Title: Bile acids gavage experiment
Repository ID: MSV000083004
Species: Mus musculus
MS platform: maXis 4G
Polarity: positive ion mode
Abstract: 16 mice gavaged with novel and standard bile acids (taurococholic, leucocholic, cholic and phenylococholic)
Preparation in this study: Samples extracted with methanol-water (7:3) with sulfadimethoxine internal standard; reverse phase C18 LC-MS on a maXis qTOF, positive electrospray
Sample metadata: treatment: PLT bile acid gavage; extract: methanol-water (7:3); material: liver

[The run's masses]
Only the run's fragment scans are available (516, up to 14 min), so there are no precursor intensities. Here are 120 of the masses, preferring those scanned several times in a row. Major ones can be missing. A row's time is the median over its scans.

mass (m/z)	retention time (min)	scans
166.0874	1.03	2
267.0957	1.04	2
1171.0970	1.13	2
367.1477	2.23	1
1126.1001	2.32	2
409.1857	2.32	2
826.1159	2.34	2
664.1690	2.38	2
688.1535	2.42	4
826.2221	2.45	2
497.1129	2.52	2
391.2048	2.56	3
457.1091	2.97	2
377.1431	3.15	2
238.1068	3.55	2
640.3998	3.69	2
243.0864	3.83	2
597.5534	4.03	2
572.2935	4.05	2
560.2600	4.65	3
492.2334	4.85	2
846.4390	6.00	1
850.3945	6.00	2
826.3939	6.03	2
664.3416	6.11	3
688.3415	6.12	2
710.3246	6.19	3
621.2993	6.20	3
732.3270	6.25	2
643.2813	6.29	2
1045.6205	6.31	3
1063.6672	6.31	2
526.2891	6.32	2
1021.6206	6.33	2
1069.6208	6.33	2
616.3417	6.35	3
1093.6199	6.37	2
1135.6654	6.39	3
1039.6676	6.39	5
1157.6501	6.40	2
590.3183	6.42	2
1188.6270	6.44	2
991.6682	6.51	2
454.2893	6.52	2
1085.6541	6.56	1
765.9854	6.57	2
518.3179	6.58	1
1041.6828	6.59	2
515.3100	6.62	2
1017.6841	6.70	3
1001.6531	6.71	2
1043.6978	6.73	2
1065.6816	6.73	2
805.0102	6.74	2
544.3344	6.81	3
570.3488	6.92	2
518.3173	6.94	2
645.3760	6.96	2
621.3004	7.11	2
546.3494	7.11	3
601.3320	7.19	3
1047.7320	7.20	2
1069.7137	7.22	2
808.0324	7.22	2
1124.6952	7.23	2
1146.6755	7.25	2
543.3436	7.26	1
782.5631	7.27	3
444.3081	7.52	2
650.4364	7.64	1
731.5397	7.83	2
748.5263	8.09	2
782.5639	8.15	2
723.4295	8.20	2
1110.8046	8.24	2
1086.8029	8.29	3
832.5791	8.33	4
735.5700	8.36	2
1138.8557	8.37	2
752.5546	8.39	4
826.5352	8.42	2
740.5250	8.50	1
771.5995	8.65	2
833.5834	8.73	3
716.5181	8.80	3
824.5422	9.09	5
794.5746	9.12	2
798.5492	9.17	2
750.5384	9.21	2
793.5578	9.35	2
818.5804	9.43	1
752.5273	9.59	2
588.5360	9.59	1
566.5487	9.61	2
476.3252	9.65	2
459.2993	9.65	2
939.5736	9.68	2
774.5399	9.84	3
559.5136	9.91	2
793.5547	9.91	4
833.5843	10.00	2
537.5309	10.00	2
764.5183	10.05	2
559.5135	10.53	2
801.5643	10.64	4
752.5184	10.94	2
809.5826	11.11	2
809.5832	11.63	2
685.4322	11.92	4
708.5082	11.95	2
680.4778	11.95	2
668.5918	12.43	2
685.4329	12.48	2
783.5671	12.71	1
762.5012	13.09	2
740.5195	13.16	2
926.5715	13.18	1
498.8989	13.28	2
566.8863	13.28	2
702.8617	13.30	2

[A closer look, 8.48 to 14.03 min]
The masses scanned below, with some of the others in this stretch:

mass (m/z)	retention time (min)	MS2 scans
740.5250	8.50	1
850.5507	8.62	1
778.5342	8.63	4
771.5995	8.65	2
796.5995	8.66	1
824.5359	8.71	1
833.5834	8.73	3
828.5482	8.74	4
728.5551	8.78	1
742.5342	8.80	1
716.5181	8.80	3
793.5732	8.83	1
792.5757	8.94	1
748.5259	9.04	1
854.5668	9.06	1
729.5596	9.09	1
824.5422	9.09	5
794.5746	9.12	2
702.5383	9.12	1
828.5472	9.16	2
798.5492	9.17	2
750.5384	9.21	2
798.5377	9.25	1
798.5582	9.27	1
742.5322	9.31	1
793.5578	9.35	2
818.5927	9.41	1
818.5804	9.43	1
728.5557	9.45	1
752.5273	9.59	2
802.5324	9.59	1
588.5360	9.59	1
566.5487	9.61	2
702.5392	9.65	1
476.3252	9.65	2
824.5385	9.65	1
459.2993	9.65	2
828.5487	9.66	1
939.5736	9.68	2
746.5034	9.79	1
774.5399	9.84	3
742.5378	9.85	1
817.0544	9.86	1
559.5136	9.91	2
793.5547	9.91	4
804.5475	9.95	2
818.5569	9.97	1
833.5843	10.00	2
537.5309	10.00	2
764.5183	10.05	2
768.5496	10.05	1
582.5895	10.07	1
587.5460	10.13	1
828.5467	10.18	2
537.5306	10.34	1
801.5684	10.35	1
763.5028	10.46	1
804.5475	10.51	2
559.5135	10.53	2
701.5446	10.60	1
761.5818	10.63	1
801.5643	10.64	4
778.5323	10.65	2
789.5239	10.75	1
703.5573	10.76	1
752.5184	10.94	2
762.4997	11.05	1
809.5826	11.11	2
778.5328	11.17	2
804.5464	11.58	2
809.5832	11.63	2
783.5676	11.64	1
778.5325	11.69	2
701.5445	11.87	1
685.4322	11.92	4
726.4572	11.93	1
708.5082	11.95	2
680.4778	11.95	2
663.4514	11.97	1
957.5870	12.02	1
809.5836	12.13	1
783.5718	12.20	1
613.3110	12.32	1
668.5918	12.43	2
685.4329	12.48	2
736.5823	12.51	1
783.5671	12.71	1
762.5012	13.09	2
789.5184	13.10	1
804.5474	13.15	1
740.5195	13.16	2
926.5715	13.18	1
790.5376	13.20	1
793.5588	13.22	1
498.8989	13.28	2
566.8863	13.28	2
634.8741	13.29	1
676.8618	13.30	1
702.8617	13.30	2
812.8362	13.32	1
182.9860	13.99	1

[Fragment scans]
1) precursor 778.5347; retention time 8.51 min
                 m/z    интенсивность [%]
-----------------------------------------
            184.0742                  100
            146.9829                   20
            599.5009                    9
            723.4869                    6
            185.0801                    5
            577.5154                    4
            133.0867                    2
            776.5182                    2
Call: Lipid PC 36:6 (C44H76NO8P, [M+H]+); chains and positions are not fixed. Estimated probability 0.96.

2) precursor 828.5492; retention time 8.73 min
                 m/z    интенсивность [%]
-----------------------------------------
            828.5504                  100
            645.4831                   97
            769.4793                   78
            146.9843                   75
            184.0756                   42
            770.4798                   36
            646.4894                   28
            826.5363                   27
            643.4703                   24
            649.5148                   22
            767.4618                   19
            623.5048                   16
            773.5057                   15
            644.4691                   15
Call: The ion is C46H80NNaO8P+. Estimated probability 0.98. Class: Glycerophospholipids.
Annotated peaks: 828.5504: precursor | 769.4793: C43H71NaO8P+ (loss of C3H9N) | 643.4703: C34H69NaO7P+ (loss of C12H11NO) | 146.9843: C4H4O4P+

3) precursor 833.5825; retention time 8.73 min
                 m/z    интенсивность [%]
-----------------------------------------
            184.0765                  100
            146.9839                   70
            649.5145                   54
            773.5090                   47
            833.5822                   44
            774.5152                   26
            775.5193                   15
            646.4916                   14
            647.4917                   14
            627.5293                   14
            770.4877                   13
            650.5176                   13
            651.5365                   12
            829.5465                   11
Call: Probably PC 40:7, C48H82NO8P, as [M+H]+. The selected precursor is its M+1 isotope peak. Estimated probability 0.82.

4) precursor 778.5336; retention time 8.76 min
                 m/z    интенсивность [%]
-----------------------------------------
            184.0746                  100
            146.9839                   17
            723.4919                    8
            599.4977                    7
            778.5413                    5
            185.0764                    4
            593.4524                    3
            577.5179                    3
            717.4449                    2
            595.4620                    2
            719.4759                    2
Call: Lipid PC 36:6 (C44H76NO8P, [M+H]+); chains and positions are not fixed. Estimated probability 0.95.
Annotated peaks: 778.5413: precursor | 146.9839: C4H4O4P+

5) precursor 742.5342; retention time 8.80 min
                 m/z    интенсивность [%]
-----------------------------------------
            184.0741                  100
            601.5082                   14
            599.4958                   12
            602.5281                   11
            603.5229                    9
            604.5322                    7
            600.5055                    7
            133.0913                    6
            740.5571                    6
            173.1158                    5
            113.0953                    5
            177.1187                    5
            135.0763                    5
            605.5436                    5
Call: Best ion formula, uncertain: C41H77NO8P+. Estimated probability 0.66. Class: Glycerophospholipids.
Annotated peaks: 604.5322: C38H70NO4+ (loss of C3H7O4P) | 602.5281: C35H73NO4P+ (loss of C6H4O4)

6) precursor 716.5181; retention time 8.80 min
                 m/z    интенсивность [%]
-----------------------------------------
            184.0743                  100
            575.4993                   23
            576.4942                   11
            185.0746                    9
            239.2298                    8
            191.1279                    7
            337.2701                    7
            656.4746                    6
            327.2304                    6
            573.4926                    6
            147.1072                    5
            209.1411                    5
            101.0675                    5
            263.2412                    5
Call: The ion is C39H75NO8P+. Estimated probability 0.98.
Annotated peaks: 327.2304: C15H36O5P+ | 191.1279: C9H19O4+

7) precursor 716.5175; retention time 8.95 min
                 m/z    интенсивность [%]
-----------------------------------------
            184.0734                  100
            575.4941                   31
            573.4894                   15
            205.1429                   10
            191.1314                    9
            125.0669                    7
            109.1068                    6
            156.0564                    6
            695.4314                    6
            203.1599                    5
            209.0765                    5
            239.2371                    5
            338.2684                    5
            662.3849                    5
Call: The ion is C39H75NO8P+. Estimated probability 0.96. Class: Glycerophospholipids.
Annotated peaks: 575.4941: C36H65NO4+• | 573.4894: C37H65O4+

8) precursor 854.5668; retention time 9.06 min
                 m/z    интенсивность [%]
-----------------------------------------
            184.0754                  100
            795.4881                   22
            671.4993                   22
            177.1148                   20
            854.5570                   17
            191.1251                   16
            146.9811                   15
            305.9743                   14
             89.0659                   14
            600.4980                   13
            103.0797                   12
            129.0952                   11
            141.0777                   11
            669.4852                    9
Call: Best ion formula, uncertain: C50H81NO8P+. This scan alone may not settle the call.

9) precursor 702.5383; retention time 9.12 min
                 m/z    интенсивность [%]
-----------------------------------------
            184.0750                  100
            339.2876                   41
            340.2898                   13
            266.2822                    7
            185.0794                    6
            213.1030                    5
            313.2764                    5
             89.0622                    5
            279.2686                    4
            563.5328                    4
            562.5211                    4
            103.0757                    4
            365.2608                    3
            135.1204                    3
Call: The ion is C39H77NO7P+. Estimated probability 1.00. Class: Glycerophospholipids.
Annotated peaks: 279.2686: C19H35O+

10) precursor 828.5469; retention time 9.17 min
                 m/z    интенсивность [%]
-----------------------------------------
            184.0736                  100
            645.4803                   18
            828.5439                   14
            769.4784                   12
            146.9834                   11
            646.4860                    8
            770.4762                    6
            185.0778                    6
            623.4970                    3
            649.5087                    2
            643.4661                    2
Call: Best ion formula, uncertain: C46H80NNaO8P+. Estimated probability 0.89. Class: Glycerophospholipids.
Annotated peaks: 770.4762: C42H70NNaO8P+ (loss of C4H10) | 146.9834: C2H5NaO4P+

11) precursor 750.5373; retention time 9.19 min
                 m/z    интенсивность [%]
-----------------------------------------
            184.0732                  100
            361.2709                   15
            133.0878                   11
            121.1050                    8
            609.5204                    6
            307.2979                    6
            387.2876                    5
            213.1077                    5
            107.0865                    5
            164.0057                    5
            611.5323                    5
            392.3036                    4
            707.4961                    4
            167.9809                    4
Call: Best ion formula, uncertain: C43H77NO7P+. Estimated probability 0.87. Class: Glycerophospholipids.
Annotated peaks: 107.0865: C8H11+

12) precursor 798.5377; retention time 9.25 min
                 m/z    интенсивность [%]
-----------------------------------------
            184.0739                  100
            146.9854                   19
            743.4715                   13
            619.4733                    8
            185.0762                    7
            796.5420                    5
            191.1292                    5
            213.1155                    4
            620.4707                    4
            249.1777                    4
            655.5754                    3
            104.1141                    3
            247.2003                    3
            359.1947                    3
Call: Best ion formula, uncertain: C47H77NO7P+.
Annotated peaks: 620.4707: C40H62NO4+ (loss of C7H15O3P) | 191.1292: C9H19O4+ | 146.9854: C4H4O4P+

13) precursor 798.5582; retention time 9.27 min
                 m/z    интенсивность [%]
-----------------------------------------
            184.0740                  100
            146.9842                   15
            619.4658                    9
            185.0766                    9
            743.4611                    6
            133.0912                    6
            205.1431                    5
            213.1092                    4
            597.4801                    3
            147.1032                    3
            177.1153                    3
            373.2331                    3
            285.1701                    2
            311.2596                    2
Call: C44H81NO9P+; most likely C44H80NO9P as [M+H]+. No structure assigned. Estimated probability 0.76. Class: Glycerophospholipids.
Annotated peaks: 146.9842: C4H4O4P+

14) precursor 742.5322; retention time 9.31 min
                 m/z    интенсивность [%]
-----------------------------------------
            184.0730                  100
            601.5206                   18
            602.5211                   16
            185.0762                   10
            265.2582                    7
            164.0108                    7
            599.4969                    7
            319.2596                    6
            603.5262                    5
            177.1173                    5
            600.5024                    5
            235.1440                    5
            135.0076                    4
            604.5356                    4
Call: The ion is C41H77NO8P+. Estimated probability 0.99. Class: Glycerophospholipids.
Annotated peaks: 601.5206: C39H69O4+ (loss of C2H8NO4P) | 600.5024: C38H66NO4+ | 164.0108: C4H7NO4P+

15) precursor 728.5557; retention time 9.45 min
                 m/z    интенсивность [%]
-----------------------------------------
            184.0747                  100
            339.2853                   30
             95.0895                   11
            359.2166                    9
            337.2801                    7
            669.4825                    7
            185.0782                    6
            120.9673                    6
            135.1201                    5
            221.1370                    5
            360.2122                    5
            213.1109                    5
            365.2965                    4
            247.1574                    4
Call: The ion is best explained as C41H79NO7P+.

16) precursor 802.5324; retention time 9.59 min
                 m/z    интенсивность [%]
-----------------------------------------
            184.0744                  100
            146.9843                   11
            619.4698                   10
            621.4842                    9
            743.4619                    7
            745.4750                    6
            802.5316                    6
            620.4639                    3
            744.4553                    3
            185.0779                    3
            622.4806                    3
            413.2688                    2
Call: Probably PC 38:8, C46H76NO8P, as [M+H]+. Estimated probability 0.80.
Annotated peaks: 146.9843: C4H4O4P+

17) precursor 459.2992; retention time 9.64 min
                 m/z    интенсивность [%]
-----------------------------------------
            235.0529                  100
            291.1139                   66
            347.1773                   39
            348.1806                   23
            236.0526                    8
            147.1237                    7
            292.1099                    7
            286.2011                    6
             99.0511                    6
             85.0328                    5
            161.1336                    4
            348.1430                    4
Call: Best ion formula, uncertain: C28H44O3P+. Another ion of the same compound would help confirm this.

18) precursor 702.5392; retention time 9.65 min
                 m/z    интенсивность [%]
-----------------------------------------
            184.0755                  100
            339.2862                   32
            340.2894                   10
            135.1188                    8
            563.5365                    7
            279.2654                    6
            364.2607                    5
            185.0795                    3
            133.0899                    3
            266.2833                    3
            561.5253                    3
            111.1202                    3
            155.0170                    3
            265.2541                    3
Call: Precursor ion composition C39H77NO7P+; no structure assigned.

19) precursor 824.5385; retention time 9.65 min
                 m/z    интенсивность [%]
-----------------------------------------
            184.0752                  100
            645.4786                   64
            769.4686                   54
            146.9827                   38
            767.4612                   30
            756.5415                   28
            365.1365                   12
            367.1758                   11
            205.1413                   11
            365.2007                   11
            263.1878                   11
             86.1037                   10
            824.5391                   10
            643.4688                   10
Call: Best ion formula, uncertain: C45H79NO10P+.

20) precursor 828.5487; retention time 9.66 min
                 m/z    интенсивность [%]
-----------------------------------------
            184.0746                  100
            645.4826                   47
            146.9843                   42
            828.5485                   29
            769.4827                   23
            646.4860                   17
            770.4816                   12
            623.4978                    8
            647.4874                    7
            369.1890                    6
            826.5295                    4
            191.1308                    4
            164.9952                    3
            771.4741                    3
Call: Best ion formula, uncertain: C46H80NNaO8P+. Estimated probability 0.89.
Annotated peaks: 828.5485: precursor | 769.4827: C43H71NaO8P+ (loss of C3H9N) | 146.9843: C4H4O4P+

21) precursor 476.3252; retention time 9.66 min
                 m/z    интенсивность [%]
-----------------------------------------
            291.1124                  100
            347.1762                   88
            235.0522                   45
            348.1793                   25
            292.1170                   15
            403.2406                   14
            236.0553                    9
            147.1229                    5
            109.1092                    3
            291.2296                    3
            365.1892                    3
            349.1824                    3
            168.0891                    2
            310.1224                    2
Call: Best ion formula, uncertain: C28H47NO3P+. Another ion of the same compound would help confirm this.

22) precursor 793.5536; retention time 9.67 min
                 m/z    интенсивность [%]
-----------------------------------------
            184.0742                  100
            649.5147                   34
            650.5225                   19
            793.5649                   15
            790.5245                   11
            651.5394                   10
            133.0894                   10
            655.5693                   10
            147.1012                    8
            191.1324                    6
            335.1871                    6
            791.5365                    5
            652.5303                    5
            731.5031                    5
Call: Best ion formula, uncertain: C45H79NO8P+. The selected precursor is its M+1 isotope peak. Estimated probability 0.66.

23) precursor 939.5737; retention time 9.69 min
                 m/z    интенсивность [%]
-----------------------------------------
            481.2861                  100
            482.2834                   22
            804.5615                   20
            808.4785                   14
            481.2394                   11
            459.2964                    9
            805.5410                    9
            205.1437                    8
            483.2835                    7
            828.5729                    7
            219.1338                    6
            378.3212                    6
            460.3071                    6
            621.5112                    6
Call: C56H86NaO6P2+; most likely C28H43O3P as [2M+Na]+. No structure assigned. Estimated probability 0.81. Class: Benzene and substituted derivatives. Another ion of the same compound would help confirm this.
Annotated peaks: 808.4785: C49H71NaO4P2+• | 482.2834: C33H38O3+•

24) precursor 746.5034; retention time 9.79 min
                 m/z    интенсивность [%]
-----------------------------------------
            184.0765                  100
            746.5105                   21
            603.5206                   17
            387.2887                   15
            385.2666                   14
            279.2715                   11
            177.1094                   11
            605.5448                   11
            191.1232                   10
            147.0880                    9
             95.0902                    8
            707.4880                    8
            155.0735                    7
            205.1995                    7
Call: Best ion formula, uncertain: C41H74NNaO7P+. Estimated probability 0.56.
Annotated peaks: 746.5105: precursor | 387.2887: C23H40NaO3+

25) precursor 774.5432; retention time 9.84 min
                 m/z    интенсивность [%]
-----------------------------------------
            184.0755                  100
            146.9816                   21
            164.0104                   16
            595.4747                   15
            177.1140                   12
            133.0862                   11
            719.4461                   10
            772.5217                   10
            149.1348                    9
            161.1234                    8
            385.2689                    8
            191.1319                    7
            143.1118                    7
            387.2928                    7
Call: Low-mass fragments fit 133.0862 C6H13O3+.

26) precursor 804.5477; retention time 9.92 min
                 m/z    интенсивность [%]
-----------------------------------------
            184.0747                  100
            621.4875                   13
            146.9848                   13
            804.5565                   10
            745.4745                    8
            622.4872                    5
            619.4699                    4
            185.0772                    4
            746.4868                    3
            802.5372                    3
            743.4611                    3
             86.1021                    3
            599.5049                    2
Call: Lipid PC 38:7 (C46H78NO8P, [M+H]+); chains and positions are not fixed. Estimated probability 0.94.
Annotated peaks: 804.5565: precursor | 622.4872: C40H64NO4+ (loss of C6H15O4P) | 621.4875: C34H70O7P+ (loss of C12H9NO) | 146.9848: C4H4O4P+

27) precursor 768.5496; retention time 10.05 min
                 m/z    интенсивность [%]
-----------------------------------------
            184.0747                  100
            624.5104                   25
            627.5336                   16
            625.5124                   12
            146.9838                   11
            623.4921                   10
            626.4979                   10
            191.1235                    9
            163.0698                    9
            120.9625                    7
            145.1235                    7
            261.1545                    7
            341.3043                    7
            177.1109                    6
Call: The ion is C43H79NO8P+. Estimated probability 0.97.
Annotated peaks: 145.1235: C8H17O2+

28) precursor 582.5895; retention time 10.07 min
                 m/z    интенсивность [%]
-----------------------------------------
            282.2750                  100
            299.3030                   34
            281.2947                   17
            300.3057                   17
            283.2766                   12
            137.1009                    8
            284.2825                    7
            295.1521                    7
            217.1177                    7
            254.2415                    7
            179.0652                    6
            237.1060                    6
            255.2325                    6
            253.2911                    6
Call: Best ion formula, uncertain: C36H76N3O2+. This scan alone may not settle the call. Much of the strong signal is not assigned to this ion.

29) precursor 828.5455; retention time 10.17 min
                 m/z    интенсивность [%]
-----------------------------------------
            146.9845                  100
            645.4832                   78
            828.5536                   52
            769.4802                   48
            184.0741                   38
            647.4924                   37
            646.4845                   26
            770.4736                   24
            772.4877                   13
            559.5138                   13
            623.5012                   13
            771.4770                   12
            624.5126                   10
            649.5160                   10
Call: C46H80NNaO8P+; most likely C46H80NO8P as [M+Na]+. No structure assigned. Estimated probability 0.76.
Annotated peaks: 828.5536: precursor | 769.4802: C43H71NaO8P+ (loss of C3H9N) | 559.5138: C40H65N+• | 146.9845: C4H4O4P+

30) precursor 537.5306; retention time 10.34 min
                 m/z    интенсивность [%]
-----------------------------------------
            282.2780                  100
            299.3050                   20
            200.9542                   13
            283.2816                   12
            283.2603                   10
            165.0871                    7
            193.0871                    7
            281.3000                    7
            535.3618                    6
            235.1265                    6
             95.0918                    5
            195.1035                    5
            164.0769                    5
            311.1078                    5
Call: Best ion formula, uncertain: C34H69N2O2+. This scan alone may not settle the call.

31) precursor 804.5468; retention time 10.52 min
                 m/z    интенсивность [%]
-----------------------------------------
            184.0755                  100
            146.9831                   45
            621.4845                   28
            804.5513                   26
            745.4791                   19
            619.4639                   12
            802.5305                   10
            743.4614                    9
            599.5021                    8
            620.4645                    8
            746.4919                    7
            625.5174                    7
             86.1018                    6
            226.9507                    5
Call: The ion is C44H80NNaO8P+.

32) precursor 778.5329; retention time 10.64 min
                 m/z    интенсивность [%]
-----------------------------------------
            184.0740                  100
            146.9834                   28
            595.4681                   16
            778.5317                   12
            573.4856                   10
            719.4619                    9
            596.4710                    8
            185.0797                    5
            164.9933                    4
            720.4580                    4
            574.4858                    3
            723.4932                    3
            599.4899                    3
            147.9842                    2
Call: The ion is C42H78NNaO8P+. Estimated probability 0.92. Class: Glycerophospholipids. This scan alone may not settle the call.
Annotated peaks: 778.5317: precursor | 164.9933: C2H7NaO5P+ | 146.9834: C2H5NaO4P+

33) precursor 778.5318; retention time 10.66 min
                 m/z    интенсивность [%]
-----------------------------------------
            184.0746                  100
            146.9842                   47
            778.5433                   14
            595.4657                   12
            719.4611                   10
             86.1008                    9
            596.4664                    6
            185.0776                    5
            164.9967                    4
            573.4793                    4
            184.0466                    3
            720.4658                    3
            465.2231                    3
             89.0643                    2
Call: The ion is C42H78NNaO8P+. Estimated probability 0.97. Class: Glycerophospholipids.
Annotated peaks: 778.5433: precursor | 146.9842: C4H4O4P+

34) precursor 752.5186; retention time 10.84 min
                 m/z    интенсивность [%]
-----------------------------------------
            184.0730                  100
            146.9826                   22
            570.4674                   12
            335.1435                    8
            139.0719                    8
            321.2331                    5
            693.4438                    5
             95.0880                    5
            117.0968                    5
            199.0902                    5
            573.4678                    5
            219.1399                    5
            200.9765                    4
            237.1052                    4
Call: C42H75NO8P+; most likely C42H74NO8P as [M+H]+. No structure assigned. This scan alone may not settle the call. Estimated probability 0.75.
Annotated peaks: 570.4674: C33H65NO4P+ (loss of C9H10O4) | 335.1435: C25H19O+ | 219.1399: C14H19O2+

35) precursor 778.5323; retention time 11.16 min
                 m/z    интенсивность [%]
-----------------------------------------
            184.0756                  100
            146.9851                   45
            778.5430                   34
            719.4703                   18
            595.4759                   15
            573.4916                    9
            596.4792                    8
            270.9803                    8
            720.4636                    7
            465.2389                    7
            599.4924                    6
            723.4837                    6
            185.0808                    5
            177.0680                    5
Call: C44H77NO8P+; most likely C44H76NO8P as [M+H]+. No structure assigned. Estimated probability 0.92.
Annotated peaks: 778.5430: precursor | 720.4636: C40H67NO8P+ (loss of C4H10) | 719.4703: C41H68O8P+ (loss of C3H9N) | 595.4759: C39H63O4+ (loss of C5H14NO4P) | 573.4916: C37H65O4+ | 177.0680: C7H14O3P+ | 146.9851: C4H4O4P+

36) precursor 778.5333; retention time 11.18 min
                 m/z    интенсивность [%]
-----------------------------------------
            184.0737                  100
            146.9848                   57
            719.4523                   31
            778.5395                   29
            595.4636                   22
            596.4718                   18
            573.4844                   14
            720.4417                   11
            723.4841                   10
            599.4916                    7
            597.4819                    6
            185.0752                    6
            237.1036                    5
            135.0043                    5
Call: C44H77NO8P+; most likely C44H76NO8P as [M+H]+. No structure assigned. Estimated probability 0.84. Class: Glycerophospholipids.
Annotated peaks: 778.5395: precursor | 596.4718: C38H62NO4+ (loss of C6H15O4P) | 595.4636: C38H61NO4+• | 146.9848: C4H4O4P+

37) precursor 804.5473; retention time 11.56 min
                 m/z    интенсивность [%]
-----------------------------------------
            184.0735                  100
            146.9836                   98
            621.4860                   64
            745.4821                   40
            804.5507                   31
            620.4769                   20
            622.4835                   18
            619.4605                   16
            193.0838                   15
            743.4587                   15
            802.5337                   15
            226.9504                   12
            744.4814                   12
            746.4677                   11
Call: Probably PC 38:7, C46H78NO8P, as [M+H]+.

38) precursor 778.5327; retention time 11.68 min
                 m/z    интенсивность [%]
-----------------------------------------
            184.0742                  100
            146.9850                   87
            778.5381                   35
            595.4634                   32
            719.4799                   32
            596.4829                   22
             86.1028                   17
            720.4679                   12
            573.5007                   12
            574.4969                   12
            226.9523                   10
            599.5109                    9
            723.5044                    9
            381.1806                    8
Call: C44H77NO8P+; most likely C44H76NO8P as [M+H]+. No structure assigned. Estimated probability 0.97. Class: Glycerophospholipids.
Annotated peaks: 778.5381: precursor | 596.4829: C35H67NO4P+ (loss of C9H10O4) | 595.4634: C38H61NO4+• | 574.4969: C33H69NO4P+ | 146.9850: C4H4O4P+

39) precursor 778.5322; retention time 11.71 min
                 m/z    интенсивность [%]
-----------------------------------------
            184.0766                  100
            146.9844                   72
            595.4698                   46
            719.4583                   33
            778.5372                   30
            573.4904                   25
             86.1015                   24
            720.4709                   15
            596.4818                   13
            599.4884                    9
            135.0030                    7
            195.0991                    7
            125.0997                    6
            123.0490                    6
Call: The ion is C42H78NNaO8P+. Estimated probability 0.97. Class: Glycerophospholipids.
Annotated peaks: 778.5372: precursor | 573.4904: C37H65O4+ | 195.0991: C9H16NaO3+ | 146.9844: C4H4O4P+

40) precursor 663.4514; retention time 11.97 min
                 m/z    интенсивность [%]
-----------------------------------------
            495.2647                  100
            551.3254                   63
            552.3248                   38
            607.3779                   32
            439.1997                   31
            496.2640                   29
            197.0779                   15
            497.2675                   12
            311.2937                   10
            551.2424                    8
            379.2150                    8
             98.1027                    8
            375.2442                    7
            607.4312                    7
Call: Best ion formula, uncertain: C42H64O4P+.

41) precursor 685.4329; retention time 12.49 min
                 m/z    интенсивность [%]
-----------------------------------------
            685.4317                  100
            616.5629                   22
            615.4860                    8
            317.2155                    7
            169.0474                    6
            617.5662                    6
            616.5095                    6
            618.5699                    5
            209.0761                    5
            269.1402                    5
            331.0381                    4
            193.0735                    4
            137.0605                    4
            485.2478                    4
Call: Low-mass fragments fit 137.0605 C8H9O2+.

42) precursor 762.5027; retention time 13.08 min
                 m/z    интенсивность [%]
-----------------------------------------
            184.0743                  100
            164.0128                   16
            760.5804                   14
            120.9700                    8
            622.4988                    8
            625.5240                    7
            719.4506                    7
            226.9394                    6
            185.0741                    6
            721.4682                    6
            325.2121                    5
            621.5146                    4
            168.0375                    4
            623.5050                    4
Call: Level 4: C43H73NO8P+.
Annotated peaks: 625.5240: C41H69O4+ (loss of C2H4NO4P) | 623.5050: C41H67O4+ (loss of C2H6NO4P) | 622.4988: C37H69NO4P+ (loss of C6H4O4) | 120.9700: C2H2O4P+

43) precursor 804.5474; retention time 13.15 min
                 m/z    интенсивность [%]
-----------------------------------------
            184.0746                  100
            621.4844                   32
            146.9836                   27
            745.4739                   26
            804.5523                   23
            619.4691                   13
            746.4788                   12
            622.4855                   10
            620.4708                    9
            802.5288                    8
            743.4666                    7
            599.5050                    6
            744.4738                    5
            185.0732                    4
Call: The ion is C44H80NNaO8P+. Estimated probability 0.98. Class: Glycerophospholipids.
Annotated peaks: 804.5523: precursor | 619.4691: C32H69NaO7P+ (loss of C12H11NO)

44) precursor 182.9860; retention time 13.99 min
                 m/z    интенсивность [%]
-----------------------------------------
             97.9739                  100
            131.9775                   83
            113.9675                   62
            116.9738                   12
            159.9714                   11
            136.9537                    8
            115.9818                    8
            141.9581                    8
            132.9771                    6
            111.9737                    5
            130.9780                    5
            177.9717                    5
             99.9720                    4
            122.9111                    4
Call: Reads as inorganic or metal-containing ion. Estimated probability 0.80.

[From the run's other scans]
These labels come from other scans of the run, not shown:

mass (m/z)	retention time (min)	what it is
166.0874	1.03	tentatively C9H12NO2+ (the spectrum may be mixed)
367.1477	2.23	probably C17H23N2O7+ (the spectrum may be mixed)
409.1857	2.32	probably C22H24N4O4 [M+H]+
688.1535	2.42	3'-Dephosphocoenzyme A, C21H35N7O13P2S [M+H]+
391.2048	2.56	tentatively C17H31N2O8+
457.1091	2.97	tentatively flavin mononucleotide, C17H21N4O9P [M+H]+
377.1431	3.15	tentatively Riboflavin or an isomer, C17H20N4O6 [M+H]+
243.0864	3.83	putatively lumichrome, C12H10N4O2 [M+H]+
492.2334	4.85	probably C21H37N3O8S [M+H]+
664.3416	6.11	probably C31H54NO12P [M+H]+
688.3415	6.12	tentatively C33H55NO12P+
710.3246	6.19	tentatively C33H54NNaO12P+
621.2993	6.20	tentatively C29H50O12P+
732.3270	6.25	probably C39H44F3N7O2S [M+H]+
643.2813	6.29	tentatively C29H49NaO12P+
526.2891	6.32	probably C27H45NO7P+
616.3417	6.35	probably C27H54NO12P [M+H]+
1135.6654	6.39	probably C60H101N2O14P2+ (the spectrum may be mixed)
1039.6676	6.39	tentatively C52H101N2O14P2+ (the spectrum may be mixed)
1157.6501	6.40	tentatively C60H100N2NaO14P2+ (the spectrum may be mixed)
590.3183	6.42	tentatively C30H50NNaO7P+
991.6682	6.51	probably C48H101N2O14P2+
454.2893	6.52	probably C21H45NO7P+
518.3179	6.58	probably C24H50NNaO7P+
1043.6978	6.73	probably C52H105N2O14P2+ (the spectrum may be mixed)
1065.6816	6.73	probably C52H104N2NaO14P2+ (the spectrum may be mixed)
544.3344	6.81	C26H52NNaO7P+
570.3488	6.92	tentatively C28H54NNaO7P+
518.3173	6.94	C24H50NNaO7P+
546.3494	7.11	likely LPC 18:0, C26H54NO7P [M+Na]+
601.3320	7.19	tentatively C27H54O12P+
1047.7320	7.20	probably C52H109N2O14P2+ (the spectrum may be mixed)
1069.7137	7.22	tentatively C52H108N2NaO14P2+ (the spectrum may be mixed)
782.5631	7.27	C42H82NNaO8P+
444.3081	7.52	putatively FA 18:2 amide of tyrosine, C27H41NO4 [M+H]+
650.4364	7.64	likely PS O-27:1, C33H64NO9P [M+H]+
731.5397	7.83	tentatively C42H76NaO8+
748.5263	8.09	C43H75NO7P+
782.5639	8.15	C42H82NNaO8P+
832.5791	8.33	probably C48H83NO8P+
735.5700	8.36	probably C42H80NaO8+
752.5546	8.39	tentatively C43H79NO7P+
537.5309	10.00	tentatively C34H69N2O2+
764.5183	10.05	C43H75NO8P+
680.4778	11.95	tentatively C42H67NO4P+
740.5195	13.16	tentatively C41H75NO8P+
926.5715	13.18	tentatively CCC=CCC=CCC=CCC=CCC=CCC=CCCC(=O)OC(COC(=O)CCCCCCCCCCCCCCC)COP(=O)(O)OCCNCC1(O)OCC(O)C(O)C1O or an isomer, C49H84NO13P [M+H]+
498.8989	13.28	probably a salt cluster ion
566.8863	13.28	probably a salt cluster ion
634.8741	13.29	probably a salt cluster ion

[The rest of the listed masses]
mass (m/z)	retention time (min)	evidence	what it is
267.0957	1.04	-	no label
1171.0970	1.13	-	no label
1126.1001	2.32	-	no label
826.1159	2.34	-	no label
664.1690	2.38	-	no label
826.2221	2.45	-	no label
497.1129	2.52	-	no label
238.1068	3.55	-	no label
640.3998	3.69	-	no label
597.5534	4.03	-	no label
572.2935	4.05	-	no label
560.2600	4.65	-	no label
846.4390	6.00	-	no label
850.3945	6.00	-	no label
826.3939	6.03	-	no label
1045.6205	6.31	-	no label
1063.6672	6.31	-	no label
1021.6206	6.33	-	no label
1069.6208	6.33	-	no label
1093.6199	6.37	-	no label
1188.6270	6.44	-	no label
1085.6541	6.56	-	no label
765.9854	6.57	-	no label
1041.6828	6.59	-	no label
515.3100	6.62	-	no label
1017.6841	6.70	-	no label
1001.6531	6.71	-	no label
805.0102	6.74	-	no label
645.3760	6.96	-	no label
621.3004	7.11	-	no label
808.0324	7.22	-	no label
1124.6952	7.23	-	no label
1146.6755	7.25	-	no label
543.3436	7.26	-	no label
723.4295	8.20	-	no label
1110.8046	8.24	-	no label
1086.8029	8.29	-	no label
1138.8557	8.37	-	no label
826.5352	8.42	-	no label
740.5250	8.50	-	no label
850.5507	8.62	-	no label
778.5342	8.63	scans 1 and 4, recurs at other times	PC 36:6, C44H76NO8P [M+H]+ (perhaps background, or a peak's tail)
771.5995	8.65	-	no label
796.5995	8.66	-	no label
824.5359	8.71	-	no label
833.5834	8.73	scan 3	perhaps an isotope peak of C48H83NO8P+
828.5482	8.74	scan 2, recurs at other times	C46H80NNaO8P+ (perhaps background, or a peak's tail)
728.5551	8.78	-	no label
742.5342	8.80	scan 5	tentatively C41H77NO8P+
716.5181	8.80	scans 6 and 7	C39H75NO8P+
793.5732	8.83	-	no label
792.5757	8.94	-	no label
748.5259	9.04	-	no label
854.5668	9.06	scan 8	tentatively C50H81NO8P+
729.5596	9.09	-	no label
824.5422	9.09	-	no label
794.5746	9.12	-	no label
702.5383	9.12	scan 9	C39H77NO7P+
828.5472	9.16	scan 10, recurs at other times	tentatively C46H80NNaO8P+ (perhaps background, or a peak's tail)
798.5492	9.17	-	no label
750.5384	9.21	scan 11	tentatively C43H77NO7P+
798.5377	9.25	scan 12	tentatively C47H77NO7P+
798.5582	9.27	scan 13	probably C44H80NO9P [M+H]+
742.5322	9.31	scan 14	C41H77NO8P+
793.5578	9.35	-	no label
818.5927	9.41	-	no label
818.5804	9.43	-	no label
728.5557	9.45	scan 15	C41H79NO7P+
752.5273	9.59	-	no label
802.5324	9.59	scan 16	likely PC 38:8, C46H76NO8P [M+H]+
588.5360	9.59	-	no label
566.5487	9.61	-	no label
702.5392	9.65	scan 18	C39H77NO7P+
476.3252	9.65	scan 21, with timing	probably [M+NH4]+ of the molecule that gives 939.5736 (C28H43O3P)
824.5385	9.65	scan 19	tentatively C45H79NO10P+
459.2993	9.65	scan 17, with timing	probably [M+H]+ of the molecule that gives 939.5736 (C28H43O3P)
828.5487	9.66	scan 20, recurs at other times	tentatively C46H80NNaO8P+ (perhaps background, or a peak's tail)
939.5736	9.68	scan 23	probably C28H43O3P [2M+Na]+
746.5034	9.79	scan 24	tentatively C41H74NNaO7P+
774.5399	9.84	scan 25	no label
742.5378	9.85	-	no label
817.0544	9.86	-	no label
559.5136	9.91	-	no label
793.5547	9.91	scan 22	perhaps an isotope peak of C45H79NO8P+
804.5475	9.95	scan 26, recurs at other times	PC 38:7, C46H78NO8P [M+H]+ (perhaps background, or a peak's tail)
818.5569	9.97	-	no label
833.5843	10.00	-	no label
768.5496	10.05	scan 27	C43H79NO8P+
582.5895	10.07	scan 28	tentatively C36H76N3O2+ (the spectrum may be mixed)
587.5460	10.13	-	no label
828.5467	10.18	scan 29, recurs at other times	probably C46H80NO8P [M+Na]+ (perhaps background, or a peak's tail)
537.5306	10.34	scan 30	tentatively C34H69N2O2+
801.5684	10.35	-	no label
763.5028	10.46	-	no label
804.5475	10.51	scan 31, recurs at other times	probably C44H80NNaO8P+ (perhaps background, or a peak's tail)
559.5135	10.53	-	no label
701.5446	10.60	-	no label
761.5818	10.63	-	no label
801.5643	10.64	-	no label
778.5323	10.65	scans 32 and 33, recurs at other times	probably C42H78NNaO8P+ (perhaps background, or a peak's tail)
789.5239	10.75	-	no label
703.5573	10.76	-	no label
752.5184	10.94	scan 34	probably C42H74NO8P [M+H]+
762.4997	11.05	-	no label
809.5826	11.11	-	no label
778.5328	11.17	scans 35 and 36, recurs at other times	probably C44H76NO8P [M+H]+ (perhaps background, or a peak's tail)
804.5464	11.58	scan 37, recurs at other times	likely PC 38:7, C46H78NO8P [M+H]+ (perhaps background, or a peak's tail)
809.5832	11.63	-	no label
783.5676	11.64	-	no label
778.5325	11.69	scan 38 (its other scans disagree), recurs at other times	probably C44H76NO8P [M+H]+ (perhaps background, or a peak's tail)
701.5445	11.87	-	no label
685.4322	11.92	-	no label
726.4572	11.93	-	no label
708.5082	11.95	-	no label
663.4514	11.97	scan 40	tentatively C42H64O4P+
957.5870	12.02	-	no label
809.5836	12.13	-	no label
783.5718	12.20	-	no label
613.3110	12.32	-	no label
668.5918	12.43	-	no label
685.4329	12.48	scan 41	no label
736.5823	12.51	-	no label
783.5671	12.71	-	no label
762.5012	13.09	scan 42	C43H73NO8P+
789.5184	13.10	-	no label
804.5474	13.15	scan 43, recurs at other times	C44H80NNaO8P+ (perhaps background, or a peak's tail)
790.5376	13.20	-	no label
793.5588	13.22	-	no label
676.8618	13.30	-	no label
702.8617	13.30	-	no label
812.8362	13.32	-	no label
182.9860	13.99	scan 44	probably an inorganic or metal-containing ion

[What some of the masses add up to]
- At 9.68 min, 3 masses probably come from one molecule, C28H43O3P: 939.5736 [2M+Na]+, 459.2993 [M+H]+ and 476.3252 [M+NH4]+.